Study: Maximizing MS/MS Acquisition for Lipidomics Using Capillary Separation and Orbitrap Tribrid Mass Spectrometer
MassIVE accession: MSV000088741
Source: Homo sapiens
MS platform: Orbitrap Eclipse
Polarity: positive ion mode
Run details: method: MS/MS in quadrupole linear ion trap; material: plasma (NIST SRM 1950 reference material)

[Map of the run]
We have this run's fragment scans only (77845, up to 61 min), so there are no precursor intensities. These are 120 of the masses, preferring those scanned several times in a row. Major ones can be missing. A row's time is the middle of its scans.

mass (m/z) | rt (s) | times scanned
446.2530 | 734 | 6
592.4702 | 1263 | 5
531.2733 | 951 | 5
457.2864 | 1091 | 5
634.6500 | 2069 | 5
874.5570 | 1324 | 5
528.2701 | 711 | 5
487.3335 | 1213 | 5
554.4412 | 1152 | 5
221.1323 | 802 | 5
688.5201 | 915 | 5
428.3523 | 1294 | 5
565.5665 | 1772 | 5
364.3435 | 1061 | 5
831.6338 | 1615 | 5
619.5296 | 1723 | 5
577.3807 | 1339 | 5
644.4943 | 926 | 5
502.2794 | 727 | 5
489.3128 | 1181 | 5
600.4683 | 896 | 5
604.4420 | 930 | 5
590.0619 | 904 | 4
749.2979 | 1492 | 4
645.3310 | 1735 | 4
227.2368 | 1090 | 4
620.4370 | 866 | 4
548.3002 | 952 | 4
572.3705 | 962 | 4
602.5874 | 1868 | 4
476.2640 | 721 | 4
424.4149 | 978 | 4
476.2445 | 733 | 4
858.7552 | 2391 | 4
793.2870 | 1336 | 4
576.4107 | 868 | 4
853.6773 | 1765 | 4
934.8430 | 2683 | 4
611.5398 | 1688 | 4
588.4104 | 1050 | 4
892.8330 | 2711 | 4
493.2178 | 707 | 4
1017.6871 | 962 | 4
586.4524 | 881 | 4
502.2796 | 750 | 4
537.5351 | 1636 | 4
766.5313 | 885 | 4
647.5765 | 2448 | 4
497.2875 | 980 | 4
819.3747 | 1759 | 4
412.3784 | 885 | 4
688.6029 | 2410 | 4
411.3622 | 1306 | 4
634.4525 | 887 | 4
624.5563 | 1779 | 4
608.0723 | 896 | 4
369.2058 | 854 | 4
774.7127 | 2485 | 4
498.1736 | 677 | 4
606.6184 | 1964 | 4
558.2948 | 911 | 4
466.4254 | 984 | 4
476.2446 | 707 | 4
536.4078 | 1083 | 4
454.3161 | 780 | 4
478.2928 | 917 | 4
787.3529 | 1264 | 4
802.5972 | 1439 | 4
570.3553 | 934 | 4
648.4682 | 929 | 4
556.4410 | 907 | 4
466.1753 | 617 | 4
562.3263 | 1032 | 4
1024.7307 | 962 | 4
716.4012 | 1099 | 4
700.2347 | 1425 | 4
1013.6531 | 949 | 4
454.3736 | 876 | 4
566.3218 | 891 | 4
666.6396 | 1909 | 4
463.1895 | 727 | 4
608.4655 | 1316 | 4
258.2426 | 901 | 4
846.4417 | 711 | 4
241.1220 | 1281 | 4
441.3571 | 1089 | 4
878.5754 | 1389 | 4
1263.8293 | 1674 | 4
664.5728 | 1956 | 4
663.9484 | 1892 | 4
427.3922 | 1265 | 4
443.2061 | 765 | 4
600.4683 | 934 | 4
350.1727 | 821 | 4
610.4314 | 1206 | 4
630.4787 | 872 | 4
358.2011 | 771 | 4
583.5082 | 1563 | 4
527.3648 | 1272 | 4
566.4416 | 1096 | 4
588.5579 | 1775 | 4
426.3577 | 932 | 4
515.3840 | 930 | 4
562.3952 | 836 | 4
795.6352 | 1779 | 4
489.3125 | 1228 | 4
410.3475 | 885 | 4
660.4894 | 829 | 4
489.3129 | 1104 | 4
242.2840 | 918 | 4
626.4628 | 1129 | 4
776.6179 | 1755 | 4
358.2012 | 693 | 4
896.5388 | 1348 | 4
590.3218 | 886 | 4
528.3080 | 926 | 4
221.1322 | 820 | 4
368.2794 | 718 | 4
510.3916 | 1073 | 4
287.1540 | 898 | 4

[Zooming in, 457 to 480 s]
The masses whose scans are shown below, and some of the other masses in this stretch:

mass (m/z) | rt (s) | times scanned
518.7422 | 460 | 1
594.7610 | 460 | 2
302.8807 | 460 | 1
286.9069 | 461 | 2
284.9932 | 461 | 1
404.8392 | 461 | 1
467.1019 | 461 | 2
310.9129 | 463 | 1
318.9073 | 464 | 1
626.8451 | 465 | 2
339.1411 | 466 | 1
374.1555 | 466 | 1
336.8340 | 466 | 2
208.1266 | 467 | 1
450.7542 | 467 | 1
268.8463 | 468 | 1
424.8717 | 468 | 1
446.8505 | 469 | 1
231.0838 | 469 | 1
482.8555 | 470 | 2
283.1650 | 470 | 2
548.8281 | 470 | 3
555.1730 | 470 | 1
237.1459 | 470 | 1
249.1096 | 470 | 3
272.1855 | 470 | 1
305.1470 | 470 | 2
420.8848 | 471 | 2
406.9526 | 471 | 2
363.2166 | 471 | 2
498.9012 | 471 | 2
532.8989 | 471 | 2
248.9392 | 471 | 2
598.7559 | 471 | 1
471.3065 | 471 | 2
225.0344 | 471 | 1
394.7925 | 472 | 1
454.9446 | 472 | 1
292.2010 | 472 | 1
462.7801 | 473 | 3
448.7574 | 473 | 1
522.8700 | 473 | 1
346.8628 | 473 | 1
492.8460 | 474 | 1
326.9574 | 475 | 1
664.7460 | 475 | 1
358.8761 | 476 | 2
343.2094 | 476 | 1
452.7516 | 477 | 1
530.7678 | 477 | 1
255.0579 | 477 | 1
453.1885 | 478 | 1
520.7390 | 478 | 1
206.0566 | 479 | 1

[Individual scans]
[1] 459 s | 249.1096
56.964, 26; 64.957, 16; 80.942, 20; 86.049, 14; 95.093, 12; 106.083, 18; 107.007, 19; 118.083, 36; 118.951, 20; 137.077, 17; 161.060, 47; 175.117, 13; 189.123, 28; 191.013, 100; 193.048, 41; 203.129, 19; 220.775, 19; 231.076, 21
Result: Ion formula probably C12H18NaO4+.

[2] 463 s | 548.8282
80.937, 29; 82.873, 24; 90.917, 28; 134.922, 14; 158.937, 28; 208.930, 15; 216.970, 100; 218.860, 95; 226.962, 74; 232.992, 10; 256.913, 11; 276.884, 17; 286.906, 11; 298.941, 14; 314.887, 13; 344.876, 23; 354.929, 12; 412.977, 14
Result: Reads as inorganic or metal-containing ion. (p = 0.65)

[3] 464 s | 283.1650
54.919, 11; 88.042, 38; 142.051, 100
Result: Ion formula probably C14H23N2O4+. A better scan would help confirm this.

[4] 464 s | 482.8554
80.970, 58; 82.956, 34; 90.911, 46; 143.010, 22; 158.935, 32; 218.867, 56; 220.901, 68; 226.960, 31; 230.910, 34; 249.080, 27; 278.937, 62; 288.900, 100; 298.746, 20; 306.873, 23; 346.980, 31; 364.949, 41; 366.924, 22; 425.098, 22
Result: Reads as inorganic or metal-containing ion. (p = 0.65)

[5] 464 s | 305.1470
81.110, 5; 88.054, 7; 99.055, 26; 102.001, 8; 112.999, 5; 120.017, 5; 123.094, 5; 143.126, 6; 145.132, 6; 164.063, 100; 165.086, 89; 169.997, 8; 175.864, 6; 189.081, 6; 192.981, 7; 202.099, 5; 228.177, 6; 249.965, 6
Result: Ion formula C14H22N2NaO4+; adduct and structure open. A better scan would help confirm this. (p = 0.96).
Peak formulas, by exact mass: 165.086 C5H13N2O4+ (C9H9Na lost) | 99.055 C4H7N2O+

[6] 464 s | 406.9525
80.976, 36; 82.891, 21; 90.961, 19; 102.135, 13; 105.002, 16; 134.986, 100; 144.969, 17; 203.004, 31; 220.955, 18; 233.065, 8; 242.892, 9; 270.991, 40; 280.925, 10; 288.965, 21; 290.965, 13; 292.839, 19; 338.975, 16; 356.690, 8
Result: Reads as inorganic or metal-containing ion. (p = 0.65)

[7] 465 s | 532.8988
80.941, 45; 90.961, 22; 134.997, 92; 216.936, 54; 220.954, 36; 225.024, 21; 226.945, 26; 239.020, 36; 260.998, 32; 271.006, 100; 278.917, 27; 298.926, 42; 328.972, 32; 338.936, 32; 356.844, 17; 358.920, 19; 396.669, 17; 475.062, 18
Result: Reads as inorganic or metal-containing ion. (p = 0.65)

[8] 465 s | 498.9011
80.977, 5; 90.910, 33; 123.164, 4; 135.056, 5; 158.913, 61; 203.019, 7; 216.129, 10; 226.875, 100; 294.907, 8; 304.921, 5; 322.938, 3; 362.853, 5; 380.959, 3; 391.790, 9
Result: Reads as salt cluster ion. (p = 0.65)

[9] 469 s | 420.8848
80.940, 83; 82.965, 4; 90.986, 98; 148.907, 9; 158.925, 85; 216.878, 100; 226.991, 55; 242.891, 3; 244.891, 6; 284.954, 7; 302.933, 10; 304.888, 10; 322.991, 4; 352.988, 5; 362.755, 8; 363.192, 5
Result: Reads as inorganic or metal-containing ion. (p = 0.65)

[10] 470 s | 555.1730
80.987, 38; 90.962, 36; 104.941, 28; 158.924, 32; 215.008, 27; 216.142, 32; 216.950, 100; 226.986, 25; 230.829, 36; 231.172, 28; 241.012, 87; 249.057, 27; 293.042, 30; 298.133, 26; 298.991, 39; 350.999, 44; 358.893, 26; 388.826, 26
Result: Tentative formulas, best first: C27H31N4O5S2+, score 0.17. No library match.

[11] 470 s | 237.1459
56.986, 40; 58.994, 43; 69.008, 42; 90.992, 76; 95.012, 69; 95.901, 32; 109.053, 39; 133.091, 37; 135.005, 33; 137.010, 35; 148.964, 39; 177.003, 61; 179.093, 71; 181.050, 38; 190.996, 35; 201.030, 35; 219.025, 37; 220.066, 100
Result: Formula: undetermined. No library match.

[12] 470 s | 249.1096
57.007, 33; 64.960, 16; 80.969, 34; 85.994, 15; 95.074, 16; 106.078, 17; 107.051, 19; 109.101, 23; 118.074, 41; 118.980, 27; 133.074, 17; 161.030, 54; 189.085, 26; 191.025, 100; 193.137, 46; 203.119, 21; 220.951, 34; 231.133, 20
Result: Ion formula probably C12H18NaO4+.

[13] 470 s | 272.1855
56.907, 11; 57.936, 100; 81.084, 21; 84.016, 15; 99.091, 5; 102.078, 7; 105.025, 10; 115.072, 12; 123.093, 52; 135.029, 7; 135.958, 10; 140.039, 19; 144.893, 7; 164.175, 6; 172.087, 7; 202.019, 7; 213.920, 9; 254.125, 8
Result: Ion formula C14H26NO4+; adduct and structure open. A better scan would help confirm this. Much of the strong signal is not assigned to this ion.

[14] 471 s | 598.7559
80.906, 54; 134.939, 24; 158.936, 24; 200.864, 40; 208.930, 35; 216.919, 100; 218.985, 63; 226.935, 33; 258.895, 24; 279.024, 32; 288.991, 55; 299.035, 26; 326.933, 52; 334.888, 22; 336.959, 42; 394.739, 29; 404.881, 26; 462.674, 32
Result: Reads as inorganic or metal-containing ion. (p = 0.65)

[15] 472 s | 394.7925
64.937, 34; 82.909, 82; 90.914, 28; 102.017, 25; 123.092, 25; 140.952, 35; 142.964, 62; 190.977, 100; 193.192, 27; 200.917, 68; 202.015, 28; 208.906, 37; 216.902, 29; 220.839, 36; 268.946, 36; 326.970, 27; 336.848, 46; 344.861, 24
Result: Reads as inorganic or metal-containing ion. (p = 0.65)

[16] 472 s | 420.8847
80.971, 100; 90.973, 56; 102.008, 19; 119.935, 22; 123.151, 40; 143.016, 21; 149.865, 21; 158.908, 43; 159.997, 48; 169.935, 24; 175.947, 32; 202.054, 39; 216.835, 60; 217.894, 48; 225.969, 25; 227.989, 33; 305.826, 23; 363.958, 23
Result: Reads as inorganic or metal-containing ion. A better scan would help confirm this. (p = 0.78)

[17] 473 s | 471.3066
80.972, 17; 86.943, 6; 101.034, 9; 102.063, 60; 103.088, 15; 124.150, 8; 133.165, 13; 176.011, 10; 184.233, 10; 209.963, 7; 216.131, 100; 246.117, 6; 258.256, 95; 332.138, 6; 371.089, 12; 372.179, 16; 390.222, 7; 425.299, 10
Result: Neutral losses: CH2O2 to 425.299. Formula: undetermined. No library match.

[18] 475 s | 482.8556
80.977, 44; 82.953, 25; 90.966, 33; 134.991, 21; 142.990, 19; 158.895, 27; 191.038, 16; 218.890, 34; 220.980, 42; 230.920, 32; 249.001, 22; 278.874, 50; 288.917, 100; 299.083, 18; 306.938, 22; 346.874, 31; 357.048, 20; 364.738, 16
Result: Reads as inorganic or metal-containing ion. (p = 0.65)

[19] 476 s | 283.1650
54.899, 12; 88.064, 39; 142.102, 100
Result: Ion formula probably C14H23N2O4+. A better scan would help confirm this. Much of the strong signal is not assigned to this ion.

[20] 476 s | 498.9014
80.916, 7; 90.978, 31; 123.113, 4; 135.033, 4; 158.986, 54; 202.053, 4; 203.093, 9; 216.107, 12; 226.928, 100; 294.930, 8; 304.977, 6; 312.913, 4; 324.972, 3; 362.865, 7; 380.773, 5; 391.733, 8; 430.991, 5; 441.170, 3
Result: Reads as salt cluster ion. (p = 0.65)

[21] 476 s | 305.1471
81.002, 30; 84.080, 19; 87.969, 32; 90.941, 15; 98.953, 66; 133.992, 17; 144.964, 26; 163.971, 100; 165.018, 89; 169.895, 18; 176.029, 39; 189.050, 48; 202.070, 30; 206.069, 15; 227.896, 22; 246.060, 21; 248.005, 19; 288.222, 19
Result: Ion formula C14H22N2NaO4+; adduct and structure open. A better scan would help confirm this. Much of the strong signal is not assigned to this ion.

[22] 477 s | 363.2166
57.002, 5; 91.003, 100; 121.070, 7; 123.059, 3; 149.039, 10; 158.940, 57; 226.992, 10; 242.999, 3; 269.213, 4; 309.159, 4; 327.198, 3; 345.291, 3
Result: Ion formula probably C21H31O5+. (p = 0.66).
Candidates for C21H30O5 [M+H]+, with the chance of each: 18-hydroxycorticosterone, CC12CCC(=O)C=C1CCC1C2C(O)CC2(CO)C(C(=O)CO)CCC12: 0.23 | other: 0.77
Peak formulas, by exact mass: 91.003 C2H3O4+

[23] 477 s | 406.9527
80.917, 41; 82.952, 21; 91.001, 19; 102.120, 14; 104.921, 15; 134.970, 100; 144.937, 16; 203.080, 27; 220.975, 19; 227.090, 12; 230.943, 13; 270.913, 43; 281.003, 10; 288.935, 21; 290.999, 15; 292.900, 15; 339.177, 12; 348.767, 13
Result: Reads as inorganic or metal-containing ion. (p = 0.65)

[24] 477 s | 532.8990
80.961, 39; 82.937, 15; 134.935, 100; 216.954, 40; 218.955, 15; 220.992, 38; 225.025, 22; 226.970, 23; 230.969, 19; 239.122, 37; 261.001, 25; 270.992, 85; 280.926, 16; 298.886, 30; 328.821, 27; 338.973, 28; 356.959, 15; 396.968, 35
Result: Reads as inorganic or metal-containing ion. (p = 0.65)

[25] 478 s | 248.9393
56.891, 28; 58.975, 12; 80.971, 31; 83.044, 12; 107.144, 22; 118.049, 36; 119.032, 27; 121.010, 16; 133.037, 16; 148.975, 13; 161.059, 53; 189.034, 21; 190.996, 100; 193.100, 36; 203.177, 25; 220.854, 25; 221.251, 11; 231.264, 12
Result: Formula: undetermined. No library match.

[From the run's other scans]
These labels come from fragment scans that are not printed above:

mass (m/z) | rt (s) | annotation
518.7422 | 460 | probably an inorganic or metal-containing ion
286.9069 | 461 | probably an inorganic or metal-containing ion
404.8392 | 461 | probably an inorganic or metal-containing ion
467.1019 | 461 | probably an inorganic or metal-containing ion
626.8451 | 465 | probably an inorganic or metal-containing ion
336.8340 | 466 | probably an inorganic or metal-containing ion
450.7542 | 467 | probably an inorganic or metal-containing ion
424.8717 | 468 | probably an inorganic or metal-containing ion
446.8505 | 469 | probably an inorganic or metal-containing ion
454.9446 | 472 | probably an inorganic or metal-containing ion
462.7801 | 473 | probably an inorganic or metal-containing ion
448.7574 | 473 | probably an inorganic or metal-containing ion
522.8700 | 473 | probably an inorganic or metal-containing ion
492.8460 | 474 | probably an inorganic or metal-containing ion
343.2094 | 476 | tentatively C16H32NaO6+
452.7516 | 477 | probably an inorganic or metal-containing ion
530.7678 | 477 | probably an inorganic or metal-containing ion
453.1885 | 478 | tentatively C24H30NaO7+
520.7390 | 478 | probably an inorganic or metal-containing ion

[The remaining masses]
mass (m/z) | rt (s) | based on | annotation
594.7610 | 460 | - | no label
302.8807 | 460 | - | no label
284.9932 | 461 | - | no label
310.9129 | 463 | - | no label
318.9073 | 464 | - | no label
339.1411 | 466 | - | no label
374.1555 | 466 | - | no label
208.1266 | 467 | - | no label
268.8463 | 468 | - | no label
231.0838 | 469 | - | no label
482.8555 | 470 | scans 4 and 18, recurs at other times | probably an inorganic or metal-containing ion (perhaps background, or a peak's tail)
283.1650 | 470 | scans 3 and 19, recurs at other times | tentatively C14H23N2O4+ (perhaps background, or a peak's tail)
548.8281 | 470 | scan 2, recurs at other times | probably an inorganic or metal-containing ion (perhaps background, or a peak's tail)
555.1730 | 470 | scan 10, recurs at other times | no label (perhaps background, or a peak's tail)
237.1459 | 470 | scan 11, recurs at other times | no label (perhaps background, or a peak's tail)
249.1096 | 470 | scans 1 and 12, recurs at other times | tentatively C12H18NaO4+ (perhaps background, or a peak's tail)
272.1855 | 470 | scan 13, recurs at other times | probably C14H26NO4+ (the spectrum may be mixed) (perhaps background, or a peak's tail)
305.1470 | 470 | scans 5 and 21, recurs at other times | probably C14H22N2NaO4+ (perhaps background, or a peak's tail)
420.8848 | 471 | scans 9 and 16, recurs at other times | probably an inorganic or metal-containing ion (perhaps background, or a peak's tail)
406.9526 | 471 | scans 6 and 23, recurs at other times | probably an inorganic or metal-containing ion (perhaps background, or a peak's tail)
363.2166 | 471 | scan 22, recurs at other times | tentatively C21H31O5+ (perhaps background, or a peak's tail)
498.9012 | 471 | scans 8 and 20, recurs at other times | probably a salt cluster ion (perhaps background, or a peak's tail)
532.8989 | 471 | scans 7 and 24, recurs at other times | probably an inorganic or metal-containing ion (perhaps background, or a peak's tail)
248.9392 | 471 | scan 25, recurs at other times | no label (perhaps background, or a peak's tail)
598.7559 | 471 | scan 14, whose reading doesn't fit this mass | no label
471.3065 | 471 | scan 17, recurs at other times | no label (perhaps background, or a peak's tail)
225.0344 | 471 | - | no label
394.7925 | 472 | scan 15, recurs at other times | probably an inorganic or metal-containing ion (perhaps background, or a peak's tail)
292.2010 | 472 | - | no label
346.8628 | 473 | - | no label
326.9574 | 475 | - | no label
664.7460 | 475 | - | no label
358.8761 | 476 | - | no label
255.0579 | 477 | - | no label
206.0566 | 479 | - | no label